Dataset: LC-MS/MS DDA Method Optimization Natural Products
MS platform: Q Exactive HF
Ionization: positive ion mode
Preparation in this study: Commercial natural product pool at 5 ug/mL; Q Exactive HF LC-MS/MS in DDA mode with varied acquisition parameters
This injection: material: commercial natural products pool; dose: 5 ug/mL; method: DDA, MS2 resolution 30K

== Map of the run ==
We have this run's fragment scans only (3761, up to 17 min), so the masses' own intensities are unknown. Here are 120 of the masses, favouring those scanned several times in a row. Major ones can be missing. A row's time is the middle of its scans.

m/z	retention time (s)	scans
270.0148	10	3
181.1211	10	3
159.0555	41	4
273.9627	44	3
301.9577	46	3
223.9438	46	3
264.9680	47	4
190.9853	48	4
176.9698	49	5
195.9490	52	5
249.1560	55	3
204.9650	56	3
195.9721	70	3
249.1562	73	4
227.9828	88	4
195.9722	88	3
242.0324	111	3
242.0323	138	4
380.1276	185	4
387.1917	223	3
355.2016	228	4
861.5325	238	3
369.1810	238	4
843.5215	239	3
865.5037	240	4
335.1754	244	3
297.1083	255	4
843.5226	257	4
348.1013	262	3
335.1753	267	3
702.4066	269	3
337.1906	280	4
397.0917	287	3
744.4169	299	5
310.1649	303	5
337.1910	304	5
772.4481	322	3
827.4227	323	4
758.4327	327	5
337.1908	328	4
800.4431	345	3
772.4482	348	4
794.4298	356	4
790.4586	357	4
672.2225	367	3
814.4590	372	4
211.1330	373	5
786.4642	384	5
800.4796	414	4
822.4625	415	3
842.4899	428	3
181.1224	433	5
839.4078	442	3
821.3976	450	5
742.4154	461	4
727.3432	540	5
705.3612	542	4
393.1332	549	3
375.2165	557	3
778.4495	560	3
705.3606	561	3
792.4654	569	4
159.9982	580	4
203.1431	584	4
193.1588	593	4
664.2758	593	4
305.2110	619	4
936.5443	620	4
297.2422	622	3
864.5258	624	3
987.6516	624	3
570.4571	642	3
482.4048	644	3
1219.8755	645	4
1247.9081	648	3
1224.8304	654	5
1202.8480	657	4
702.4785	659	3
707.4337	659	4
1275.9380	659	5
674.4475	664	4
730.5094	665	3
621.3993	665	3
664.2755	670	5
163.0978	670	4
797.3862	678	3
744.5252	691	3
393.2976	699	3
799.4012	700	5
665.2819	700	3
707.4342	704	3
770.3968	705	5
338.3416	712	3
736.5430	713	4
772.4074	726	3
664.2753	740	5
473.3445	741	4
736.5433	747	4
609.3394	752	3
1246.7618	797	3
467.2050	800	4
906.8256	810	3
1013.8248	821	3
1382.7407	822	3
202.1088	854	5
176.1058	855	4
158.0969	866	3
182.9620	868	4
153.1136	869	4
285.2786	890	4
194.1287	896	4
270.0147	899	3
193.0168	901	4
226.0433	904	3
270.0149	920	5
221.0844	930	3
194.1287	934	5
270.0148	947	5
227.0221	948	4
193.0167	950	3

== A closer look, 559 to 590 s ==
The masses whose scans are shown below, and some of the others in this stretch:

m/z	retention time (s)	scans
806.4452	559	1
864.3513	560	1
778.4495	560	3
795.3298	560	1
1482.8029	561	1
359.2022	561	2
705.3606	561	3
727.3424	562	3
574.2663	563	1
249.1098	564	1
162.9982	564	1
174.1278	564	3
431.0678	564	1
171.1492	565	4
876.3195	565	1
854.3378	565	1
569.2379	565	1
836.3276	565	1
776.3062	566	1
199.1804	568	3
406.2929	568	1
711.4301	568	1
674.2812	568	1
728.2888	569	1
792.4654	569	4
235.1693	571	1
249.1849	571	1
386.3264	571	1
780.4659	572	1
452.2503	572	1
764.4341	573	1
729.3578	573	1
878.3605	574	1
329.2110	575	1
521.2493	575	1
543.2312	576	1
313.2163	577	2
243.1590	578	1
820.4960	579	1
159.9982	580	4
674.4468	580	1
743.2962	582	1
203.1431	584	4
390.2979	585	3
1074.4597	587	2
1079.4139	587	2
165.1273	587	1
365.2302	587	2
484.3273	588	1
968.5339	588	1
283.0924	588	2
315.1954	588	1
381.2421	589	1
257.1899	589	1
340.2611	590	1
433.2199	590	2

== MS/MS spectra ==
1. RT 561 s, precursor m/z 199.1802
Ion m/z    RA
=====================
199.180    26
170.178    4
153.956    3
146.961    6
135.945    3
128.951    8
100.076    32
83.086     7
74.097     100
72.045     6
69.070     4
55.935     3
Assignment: C11H23N2O+; most likely C11H22N2O as [M+H]+. No structure assigned. Confidence 0.94.
Assigned peaks:
- 72.045 C3H6NO+
- 74.097 C4H12N+
- 83.086 C6H11+
- 100.076 C5H10NO+
- 199.180 C11H23N2O+ precursor
Possible structures for C11H22N2O [M+H]+ (probability):
- 3-cyclohexyl-1,1-diethylurea, CCN(CC)C(=O)NC1CCCCC1, p=0.20
- none of these, p=0.80

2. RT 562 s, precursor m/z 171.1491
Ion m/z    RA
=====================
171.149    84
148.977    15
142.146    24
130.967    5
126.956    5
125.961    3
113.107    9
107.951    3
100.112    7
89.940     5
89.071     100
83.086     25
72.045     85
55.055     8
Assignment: C9H19N2O+; most likely C9H18N2O as [M+H]+. No structure assigned. Confidence 0.95.
Assigned peaks:
- 55.055 C4H7+
- 72.045 C3H6NO+
- 83.086 C6H11+
- 89.071 C3H9N2O+
- 100.112 C6H14N+
- 113.107 C6H13N2+
- 171.149 C9H19N2O+ precursor
Possible structures for C9H18N2O [M+H]+ (probability):
- 3-Cyclohexyl-1,1-dimethylurea, CN(C)C(=O)NC1CCCCC1, p=0.28
- none of these, p=0.72

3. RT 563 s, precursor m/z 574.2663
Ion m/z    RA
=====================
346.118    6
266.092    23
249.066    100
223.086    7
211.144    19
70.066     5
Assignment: Tentative composition C31H36N5O6+. Confidence 0.50.
Assigned peaks:
- 70.066 C4H8N+
- 211.144 C11H19N2O2+
- 223.086 C14H11N2O+
- 249.066 C15H9N2O2+
- 266.092 C15H12N3O2+
- 346.118 C20H16N3O3+

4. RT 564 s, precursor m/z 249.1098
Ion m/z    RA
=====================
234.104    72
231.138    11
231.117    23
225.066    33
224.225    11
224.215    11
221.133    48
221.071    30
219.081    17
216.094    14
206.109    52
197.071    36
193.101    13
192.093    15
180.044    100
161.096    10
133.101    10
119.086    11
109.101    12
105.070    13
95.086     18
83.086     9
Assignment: Tentative composition C12H18NaO4+. This spectrum alone may not be enough to confirm it.

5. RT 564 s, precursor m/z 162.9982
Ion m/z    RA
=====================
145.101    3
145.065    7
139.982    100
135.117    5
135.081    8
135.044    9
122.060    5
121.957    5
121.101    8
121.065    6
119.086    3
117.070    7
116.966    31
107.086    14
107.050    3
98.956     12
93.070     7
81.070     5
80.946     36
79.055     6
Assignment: Reads as inorganic or metal-containing ion. This scan alone may not settle the call. Confidence 0.78.

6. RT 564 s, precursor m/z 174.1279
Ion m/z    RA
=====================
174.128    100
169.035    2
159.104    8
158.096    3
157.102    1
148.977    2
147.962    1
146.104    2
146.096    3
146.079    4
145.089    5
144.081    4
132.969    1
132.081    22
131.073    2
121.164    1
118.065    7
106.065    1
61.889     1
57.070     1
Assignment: [M+H]+ of C12H15N, probably 2,2,4-Trimethyl-1,2-dihydroquinoline, CC1=CC(C)(C)Nc2ccccc21. Confidence 0.88.
Assigned peaks:
- 57.070 C4H9+
- 106.065 C7H8N+
- 118.065 C8H8N+
- 132.081 C9H10N+
- 144.081 C10H10N+
- 145.089 C10H11N+•
- 146.096 C10H12N+
- 157.102 C12H13+
- 158.096 C11H12N+
- 159.104 C11H13N+•
- 174.128 C12H16N+ precursor
Possible structures for C12H15N [M+H]+ (probability):
- 2,2,4-Trimethyl-1,2-dihydroquinoline, CC1=CC(C)(C)Nc2ccccc21, p=0.88
- none of these, p=0.12

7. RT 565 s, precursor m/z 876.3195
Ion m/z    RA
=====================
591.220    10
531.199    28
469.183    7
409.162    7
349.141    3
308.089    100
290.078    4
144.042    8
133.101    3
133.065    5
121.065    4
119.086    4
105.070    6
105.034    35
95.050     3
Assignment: Tentatively Paclitaxel, CC(=O)OC1C(=O)C2(C)C(O)CC3OCC3(OC(C)=O)C2C(OC(=O)c2ccccc2)C2(O)CC(OC(=O)C(O)C(NC(=O)c3ccccc3)c3ccccc3)C(C)=C1C2(C)C (C47H51NO14, [M+Na]+). Confidence 0.56.
Assigned peaks:
- 105.034 C7H5O+
- 105.070 C8H9+
- 133.065 C9H9O+
- 144.042 C7H7NNaO+
- 290.078 C16H13NNaO3+
- 308.089 C16H15NNaO4+
- 409.162 C22H26NaO6+
- 469.183 C24H30NaO8+
- 531.199 C29H32NaO8+
- 591.220 C31H36NaO10+
Possible structures for C47H51NO14 [M+Na]+ (probability):
- Paclitaxel, CC(=O)OC1C(=O)C2(C)C(O)CC3OCC3(OC(C)=O)C2C(OC(=O)c2ccccc2)C2(O)CC(OC(=O)C(O)C(NC(=O)c3ccccc3)c3ccccc3)C(C)=C1C2(C)C, p=0.56
- CC(=O)OC1C(=O)C2(C)C(O)CC3OCC3(OC(=O)c3ccccc3)C2C(OC(C)=O)C2(O)CC(OC(=O)C(O)C(NC(=O)c3ccccc3)c3ccccc3)C(C)=C1C2(C)C, p=0.05
- CC(=O)OC1C(=O)C2(C)C(O)CC(OC(C)=O)C3(CO3)C2C(OC(=O)c2ccccc2)C2(O)CC(OC(=O)C(O)C(NC(=O)c3ccccc3)c3ccccc3)C(C)=C1C2(C)C, p=0.04
- none of these, p=0.35

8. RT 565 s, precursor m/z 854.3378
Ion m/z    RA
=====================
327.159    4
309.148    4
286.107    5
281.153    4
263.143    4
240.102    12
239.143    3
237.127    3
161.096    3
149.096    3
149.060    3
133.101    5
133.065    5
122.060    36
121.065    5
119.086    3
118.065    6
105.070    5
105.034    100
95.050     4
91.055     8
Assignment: Appears at about the same time as scan 7, and the two masses fit one molecule, C47H51NO14, as [M+Na]+ there and [M+H]+ here. Tentatively Paclitaxel, CC(=O)OC1C(=O)C2(C)C(O)CC3OCC3(OC(C)=O)C2C(OC(=O)c2ccccc2)C2(O)CC(OC(=O)C(O)C(NC(=O)c3ccccc3)c3ccccc3)C(C)=C1C2(C)C (C47H51NO14, [M+H]+). Confidence 0.53.
Assigned peaks:
- 91.055 C7H7+
- 95.050 C6H7O+
- 105.034 C7H5O+
- 105.070 C8H9+
- 118.065 C8H8N+
- 121.065 C8H9O+
- 122.060 C7H8NO+
- 133.065 C9H9O+
- 133.101 C10H13+
- 240.102 C15H14NO2+
- 263.143 C19H19O+
- 286.107 C16H16NO4+
- 309.148 C20H21O3+
- 327.159 C20H23O4+
Possible structures for C47H51NO14 [M+H]+ (probability):
- Paclitaxel, CC(=O)OC1C(=O)C2(C)C(O)CC3OCC3(OC(C)=O)C2C(OC(=O)c2ccccc2)C2(O)CC(OC(=O)C(O)C(NC(=O)c3ccccc3)c3ccccc3)C(C)=C1C2(C)C, p=0.53
- CC(=O)OC1C(=O)C2(C)C(O)CC3OCC3(OC(=O)c3ccccc3)C2C(OC(C)=O)C2(O)CC(OC(=O)C(O)C(NC(=O)c3ccccc3)c3ccccc3)C(C)=C1C2(C)C, p=0.05
- none of these, p=0.42

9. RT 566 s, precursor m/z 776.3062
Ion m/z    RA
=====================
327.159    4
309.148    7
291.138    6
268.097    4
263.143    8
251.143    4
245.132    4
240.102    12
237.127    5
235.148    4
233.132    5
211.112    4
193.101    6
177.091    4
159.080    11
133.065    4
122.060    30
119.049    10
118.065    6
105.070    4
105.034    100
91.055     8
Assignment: Tentative composition C45H46NO11+. Confidence 0.74.
Assigned peaks:
- 91.055 C7H7+
- 105.034 C7H5O+
- 105.070 C8H9+
- 118.065 C8H8N+
- 119.049 C8H7O+
- 122.060 C7H8NO+
- 133.065 C9H9O+
- 159.080 C11H11O+
- 177.091 C11H13O2+
- 193.101 C15H13+
- 233.132 C18H17+
- 235.148 C18H19+
- 237.127 C17H17O+
- 240.102 C15H14NO2+
- 251.143 C18H19O+
- 263.143 C19H19O+
- 291.138 C20H19O2+
- 309.148 C20H21O3+
Possible structures (probability):
- CC(=O)OC1C2=C(C)C(OC(=O)C(O)C(NC(=O)c3ccccc3)c3ccccc3)CC(O)(C(OC(=O)c3ccccc3)c3ccccc3C1OC(C)=O)C2(C)C as [M+H]+, p=0.14
- C=C1C2=CC(=O)C3(C)C(O)CC4OCC4(OC(C)=O)C3C(OC(=O)c3ccccc3)C(O)(CC1OC(=O)C(O)C(NC(=O)c1ccccc1)c1ccccc1)C2(C)C as [M+H-H2O]+, p=0.07
- none of these, p=0.79

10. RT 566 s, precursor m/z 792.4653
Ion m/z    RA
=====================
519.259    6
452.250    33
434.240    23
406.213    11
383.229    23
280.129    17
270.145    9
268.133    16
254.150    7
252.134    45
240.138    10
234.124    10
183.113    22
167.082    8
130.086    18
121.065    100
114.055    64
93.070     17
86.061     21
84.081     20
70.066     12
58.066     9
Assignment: Fragments with one fitting formula: 167.082 C8H11N2O2+, 130.086 C6H12NO2+, 121.065 C8H9O+, 114.055 C5H8NO2+, 93.070 C7H9+, 86.061 C4H8NO+, 84.081 C5H10N+. No confident formula. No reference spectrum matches.

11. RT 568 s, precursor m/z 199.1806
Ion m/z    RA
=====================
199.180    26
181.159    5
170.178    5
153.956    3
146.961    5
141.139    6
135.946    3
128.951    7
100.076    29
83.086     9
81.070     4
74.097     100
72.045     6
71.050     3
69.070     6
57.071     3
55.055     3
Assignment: C11H23N2O+; most likely C11H22N2O as [M+H]+. No structure assigned. Confidence 0.92. Class: Organic carbonic acids and derivatives.
Assigned peaks:
- 69.070 C5H9+
- 72.045 C3H6NO+
- 74.097 C4H12N+
- 83.086 C6H11+
- 100.076 C5H10NO+
- 141.139 C8H17N2+
- 199.180 C11H23N2O+ precursor
Possible structures for C11H22N2O [M+H]+ (probability):
- 3-cyclohexyl-1,1-diethylurea, CCN(CC)C(=O)NC1CCCCC1, p=0.20
- none of these, p=0.80

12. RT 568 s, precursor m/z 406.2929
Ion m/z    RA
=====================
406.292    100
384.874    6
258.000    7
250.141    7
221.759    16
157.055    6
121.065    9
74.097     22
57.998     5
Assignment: Fragments with one fitting formula: 121.065 C8H9O+, 74.097 C4H12N+. No confident formula. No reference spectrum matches.

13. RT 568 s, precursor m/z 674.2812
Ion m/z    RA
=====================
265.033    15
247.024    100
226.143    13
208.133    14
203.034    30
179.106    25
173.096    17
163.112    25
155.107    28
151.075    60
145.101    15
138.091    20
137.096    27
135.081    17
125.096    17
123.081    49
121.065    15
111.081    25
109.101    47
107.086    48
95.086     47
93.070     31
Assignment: Fragments with one fitting formula: 163.112 C11H15O+, 155.107 C9H15O2+, 145.101 C11H13+, 138.091 C8H12NO+, 137.096 C9H13O+, 135.081 C9H11O+, 125.096 C8H13O+, 123.081 C8H11O+, 121.065 C8H9O+, 111.081 C7H11O+, 109.101 C8H13+, 107.086 C8H11+, 95.086 C7H11+, 93.070 C7H9+. Tentative formulas, best first: C34H44NO13+, score 0.43. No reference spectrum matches.

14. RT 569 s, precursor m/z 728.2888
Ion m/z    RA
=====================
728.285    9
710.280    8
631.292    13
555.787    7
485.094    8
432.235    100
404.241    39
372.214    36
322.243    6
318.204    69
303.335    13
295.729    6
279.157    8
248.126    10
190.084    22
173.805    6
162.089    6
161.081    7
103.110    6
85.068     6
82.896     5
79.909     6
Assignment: Fragments with one fitting formula: 161.081 C7H13O4+. No confident formula. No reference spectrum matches.

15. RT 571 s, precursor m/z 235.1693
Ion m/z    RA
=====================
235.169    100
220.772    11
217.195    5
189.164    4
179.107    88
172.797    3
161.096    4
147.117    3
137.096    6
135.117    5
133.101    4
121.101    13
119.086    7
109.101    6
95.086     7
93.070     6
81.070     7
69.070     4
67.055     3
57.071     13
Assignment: C15H23O2+; most likely C15H22O2 as [M+H]+. No structure assigned. Confidence 0.89.
Assigned peaks:
- 57.071 C4H9+
- 69.070 C5H9+
- 81.070 C6H9+
- 93.070 C7H9+
- 95.086 C7H11+
- 109.101 C8H13+
- 119.086 C9H11+
- 121.101 C9H13+
- 133.101 C10H13+
- 135.117 C10H15+
- 137.096 C9H13O+
- 161.096 C11H13O+
- 179.107 C11H15O2+
- 189.164 C14H21+
- 235.169 C15H23O2+ precursor
Possible structures for C15H22O2 [M+H]+ (probability):
- 3,5-Ditert-butyl-4-hydroxybenzaldehyde, CC(C)(C)c1cc(C=O)cc(C(C)(C)C)c1O, p=0.36
- 3,5-Di-tert-butylsalicylaldehyde, CC(C)(C)c1cc(C=O)c(O)c(C(C)(C)C)c1, p=0.07
- 3-acetyl-2,5-ditert-butylcyclopenta-2,4-dien-1-one, CC(=O)C1=C(C(C)(C)C)C(=O)C(C(C)(C)C)=C1, p=0.04
- 3,5-Di-tert-butylbenzoic acid, CC(C)(C)c1cc(C(=O)O)cc(C(C)(C)C)c1, p=0.03
- none of these, p=0.50

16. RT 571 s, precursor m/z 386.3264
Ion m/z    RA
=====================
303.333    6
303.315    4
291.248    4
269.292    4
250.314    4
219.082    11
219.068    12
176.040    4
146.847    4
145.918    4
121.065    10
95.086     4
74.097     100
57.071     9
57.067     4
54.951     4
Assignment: Ion formula C22H44NO4+; adduct and structure open. This scan alone may not settle the call. Confidence 0.92.
Assigned peaks:
- 57.071 C4H9+
- 74.097 C4H12N+
- 121.065 C8H9O+

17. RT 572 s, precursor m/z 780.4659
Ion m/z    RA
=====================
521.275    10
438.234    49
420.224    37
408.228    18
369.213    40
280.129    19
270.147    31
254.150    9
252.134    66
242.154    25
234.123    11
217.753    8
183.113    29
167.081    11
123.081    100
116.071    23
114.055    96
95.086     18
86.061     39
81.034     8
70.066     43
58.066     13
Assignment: Fragments with one fitting formula: 167.081 C8H11N2O2+, 123.081 C8H11O+, 116.071 C5H10NO2+, 114.055 C5H8NO2+, 95.086 C7H11+, 86.061 C4H8NO+, 81.034 C5H5O+. No confident formula. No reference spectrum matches.

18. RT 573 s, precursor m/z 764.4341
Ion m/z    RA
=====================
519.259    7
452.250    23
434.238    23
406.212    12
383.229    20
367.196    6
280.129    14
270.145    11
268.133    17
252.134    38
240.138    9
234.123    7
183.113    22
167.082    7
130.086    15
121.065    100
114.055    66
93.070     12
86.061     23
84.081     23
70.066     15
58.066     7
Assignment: Tentative composition C40H58N7O8+. Confidence 0.56.
Assigned peaks:
- 58.066 C3H8N+
- 70.066 C4H8N+
- 84.081 C5H10N+
- 86.061 C4H8NO+
- 93.070 C7H9+
- 114.055 C5H8NO2+
- 121.065 C8H9O+
- 130.086 C6H12NO2+
- 167.082 C8H11N2O2+
- 183.113 C9H15N2O2+
- 234.123 C12H16N3O2+
- 240.138 C16H18NO+
- 252.134 C12H18N3O3+
- 268.133 C17H18NO2+
- 270.145 C12H20N3O4+
- 280.129 C13H18N3O4+
- 383.229 C18H31N4O5+
- 434.238 C18H34N4O8+•
- 452.250 C21H34N5O6+

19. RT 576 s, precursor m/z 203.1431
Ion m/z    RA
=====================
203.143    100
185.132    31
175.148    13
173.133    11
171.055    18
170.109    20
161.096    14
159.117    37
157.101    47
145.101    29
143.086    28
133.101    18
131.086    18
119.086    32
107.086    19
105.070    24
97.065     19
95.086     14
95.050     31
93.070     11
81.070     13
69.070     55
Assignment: Ion formula C14H19O+; adduct and structure open. Confidence 1.00.
Assigned peaks:
- 69.070 C5H9+
- 81.070 C6H9+
- 93.070 C7H9+
- 95.050 C6H7O+
- 95.086 C7H11+
- 97.065 C6H9O+
- 105.070 C8H9+
- 107.086 C8H11+
- 119.086 C9H11+
- 131.086 C10H11+
- 133.101 C10H13+
- 143.086 C11H11+
- 145.101 C11H13+
- 157.101 C12H13+
- 159.117 C12H15+
- 161.096 C11H13O+
- 170.109 C13H14+•
- 173.133 C13H17+
- 175.148 C13H19+
- 185.132 C14H17+
- 203.143 C14H19O+ precursor

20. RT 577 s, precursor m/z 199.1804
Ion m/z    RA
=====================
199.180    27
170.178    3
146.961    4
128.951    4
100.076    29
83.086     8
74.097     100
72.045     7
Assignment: C11H23N2O+; most likely C11H22N2O as [M+H]+. No structure assigned. Confidence 0.94.
Assigned peaks:
- 72.045 C3H6NO+
- 74.097 C4H12N+
- 83.086 C6H11+
- 100.076 C5H10NO+
- 199.180 C11H23N2O+ precursor
Possible structures for C11H22N2O [M+H]+ (probability):
- 3-cyclohexyl-1,1-diethylurea, CCN(CC)C(=O)NC1CCCCC1, p=0.20
- none of these, p=0.80

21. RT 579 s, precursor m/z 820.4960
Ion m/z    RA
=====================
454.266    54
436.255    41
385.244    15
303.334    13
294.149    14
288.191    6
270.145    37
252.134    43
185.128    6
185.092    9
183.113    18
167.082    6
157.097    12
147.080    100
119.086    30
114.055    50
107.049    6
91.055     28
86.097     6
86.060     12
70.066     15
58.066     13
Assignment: Fragments with one fitting formula: 167.082 C8H11N2O2+, 157.097 C7H13N2O2+, 119.086 C9H11+, 114.055 C5H8NO2+, 107.049 C7H7O+, 91.055 C7H7+, 86.097 C5H12N+, 86.060 C4H8NO+, 70.066 C4H8N+. No confident formula. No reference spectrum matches.

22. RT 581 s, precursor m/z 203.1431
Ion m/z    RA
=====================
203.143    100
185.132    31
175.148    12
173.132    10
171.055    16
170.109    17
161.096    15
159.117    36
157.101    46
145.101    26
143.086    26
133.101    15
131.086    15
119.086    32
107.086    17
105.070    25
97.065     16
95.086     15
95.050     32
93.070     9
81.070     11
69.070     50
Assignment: Ion formula C14H19O+; adduct and structure open. Confidence 1.00.
Assigned peaks:
- 69.070 C5H9+
- 81.070 C6H9+
- 93.070 C7H9+
- 95.050 C6H7O+
- 95.086 C7H11+
- 97.065 C6H9O+
- 105.070 C8H9+
- 107.086 C8H11+
- 119.086 C9H11+
- 131.086 C10H11+
- 133.101 C10H13+
- 143.086 C11H11+
- 145.101 C11H13+
- 157.101 C12H13+
- 159.117 C12H15+
- 161.096 C11H13O+
- 170.109 C13H14+•
- 173.132 C13H17+
- 175.148 C13H19+
- 185.132 C14H17+
- 203.143 C14H19O+ precursor

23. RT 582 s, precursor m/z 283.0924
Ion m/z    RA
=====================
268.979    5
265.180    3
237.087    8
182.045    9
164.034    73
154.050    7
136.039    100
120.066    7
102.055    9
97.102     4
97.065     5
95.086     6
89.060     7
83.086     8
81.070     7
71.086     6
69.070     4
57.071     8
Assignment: C12H15N2O6+; most likely C12H14N2O6 as [M+H]+. No structure assigned. Confidence 0.98.
Assigned peaks:
- 57.071 C4H9+
- 71.086 C5H11+
- 81.070 C6H9+
- 83.086 C6H11+
- 89.060 C4H9O2+
- 95.086 C7H11+
- 97.065 C6H9O+
- 102.055 C4H8NO2+
- 120.066 C4H10NO3+
- 136.039 C7H6NO2+
- 154.050 C7H8NO3+
- 164.034 C8H6NO3+
- 182.045 C8H8NO4+
- 237.087 C11H13N2O4+
Possible structures for C12H14N2O6 [M+H]+ (probability):
- N-(3-formamido-2-hydroxybenzoyl)-l-threonine, CC(O)C(NC(=O)c1cccc(NC=O)c1O)C(=O)O, p=0.53
- CC(OC(=O)c1cccc(NC=O)c1O)C(N)C(=O)O (in silico), p=0.04
- COC(=O)C(CO)NC(=O)c1cccc(NC=O)c1O, p=0.04
- none of these, p=0.39

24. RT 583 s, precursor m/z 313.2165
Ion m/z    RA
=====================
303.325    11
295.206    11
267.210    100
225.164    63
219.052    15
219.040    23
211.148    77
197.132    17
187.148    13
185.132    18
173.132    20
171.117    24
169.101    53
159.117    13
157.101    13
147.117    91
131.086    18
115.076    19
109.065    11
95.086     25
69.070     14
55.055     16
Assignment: Ion formula C21H29O2+; adduct and structure open. Confidence 1.00.
Assigned peaks:
- 55.055 C4H7+
- 69.070 C5H9+
- 95.086 C7H11+
- 109.065 C7H9O+
- 115.076 C6H11O2+
- 131.086 C10H11+
- 147.117 C11H15+
- 157.101 C12H13+
- 159.117 C12H15+
- 169.101 C13H13+
- 171.117 C13H15+
- 173.132 C13H17+
- 185.132 C14H17+
- 187.148 C14H19+
- 197.132 C15H17+
- 211.148 C16H19+
- 225.164 C17H21+
- 267.210 C20H27+
- 295.206 C21H27O+

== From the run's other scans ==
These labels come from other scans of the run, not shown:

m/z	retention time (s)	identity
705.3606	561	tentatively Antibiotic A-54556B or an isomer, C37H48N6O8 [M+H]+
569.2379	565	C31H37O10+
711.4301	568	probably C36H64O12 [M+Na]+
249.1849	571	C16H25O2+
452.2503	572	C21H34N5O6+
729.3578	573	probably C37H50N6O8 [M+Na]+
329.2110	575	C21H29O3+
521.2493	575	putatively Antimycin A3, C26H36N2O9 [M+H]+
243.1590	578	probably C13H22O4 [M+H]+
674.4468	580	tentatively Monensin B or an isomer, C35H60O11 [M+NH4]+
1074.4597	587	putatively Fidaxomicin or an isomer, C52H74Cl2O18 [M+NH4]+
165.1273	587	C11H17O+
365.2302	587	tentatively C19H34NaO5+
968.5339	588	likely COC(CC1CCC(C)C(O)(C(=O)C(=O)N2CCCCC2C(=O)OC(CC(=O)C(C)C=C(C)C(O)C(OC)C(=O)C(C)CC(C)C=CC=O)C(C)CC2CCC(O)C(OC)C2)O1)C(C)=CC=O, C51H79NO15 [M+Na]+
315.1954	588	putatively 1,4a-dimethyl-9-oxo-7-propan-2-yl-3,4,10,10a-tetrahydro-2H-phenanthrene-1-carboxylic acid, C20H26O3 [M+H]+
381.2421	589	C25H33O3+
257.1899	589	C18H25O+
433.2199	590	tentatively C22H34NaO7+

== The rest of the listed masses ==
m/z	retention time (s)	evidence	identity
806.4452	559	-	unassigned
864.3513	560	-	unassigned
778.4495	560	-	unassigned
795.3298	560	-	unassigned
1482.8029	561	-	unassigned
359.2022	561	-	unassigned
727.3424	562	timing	probably [M+Na]+ of the molecule that gives 705.3606 (tentatively Antibiotic A-54556B or an isomer)
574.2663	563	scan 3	tentatively C31H36N5O6+
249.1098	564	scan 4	tentatively C12H18NaO4+
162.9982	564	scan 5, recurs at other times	probably an inorganic or metal-containing ion (perhaps background, or a peak's tail)
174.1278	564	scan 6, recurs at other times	likely 2,2,4-Trimethyl-1,2-dihydroquinoline, C12H15N [M+H]+, usually a lab contaminant (perhaps background, or a peak's tail)
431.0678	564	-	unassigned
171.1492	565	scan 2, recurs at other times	probably C9H18N2O [M+H]+ (perhaps background, or a peak's tail)
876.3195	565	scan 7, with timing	probably [M+Na]+ of the molecule that gives 854.3378 (tentatively Paclitaxel)
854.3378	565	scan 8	tentatively Paclitaxel, C47H51NO14 [M+H]+
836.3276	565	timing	probably [M+H-H2O]+ of the molecule that gives 854.3378 (tentatively Paclitaxel)
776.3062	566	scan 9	tentatively C45H46NO11+
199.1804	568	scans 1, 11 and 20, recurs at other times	probably C11H22N2O [M+H]+ (perhaps background, or a peak's tail)
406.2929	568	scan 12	unassigned
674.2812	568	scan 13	unassigned
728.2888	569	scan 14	unassigned
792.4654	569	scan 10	unassigned
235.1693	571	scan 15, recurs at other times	probably C15H22O2 [M+H]+ (perhaps background, or a peak's tail)
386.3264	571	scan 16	probably C22H44NO4+
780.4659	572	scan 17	unassigned
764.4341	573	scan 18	tentatively C40H58N7O8+
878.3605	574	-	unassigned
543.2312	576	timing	probably [M+Na]+ of the molecule that gives 521.2493 (putatively Antimycin A3)
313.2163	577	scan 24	C21H29O2+
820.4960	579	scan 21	unassigned
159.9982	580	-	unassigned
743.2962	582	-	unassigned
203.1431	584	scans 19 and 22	C14H19O+
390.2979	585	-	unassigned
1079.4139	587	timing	probably [M+Na]+ of the molecule that gives 1074.4597 (putatively Fidaxomicin or an isomer)
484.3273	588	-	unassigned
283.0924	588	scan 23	probably C12H14N2O6 [M+H]+
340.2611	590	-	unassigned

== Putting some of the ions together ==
- At 561 s, 2 masses probably come from one molecule, tentatively Antibiotic A-54556B or an isomer (C37H48N6O8): 705.3606 [M+H]+ and 727.3424 [M+Na]+.
- At 565 s, 3 masses probably come from one molecule, tentatively Paclitaxel (C47H51NO14): 854.3378 [M+H]+, 876.3195 [M+Na]+ and 836.3276 [M+H-H2O]+.
- At 575 s, 2 masses probably come from one molecule, putatively Antimycin A3 (C26H36N2O9): 521.2493 [M+H]+ and 543.2312 [M+Na]+.
- At 587 s, 2 masses probably come from one molecule, putatively Fidaxomicin or an isomer (C52H74Cl2O18): 1074.4597 [M+NH4]+ and 1079.4139 [M+Na]+.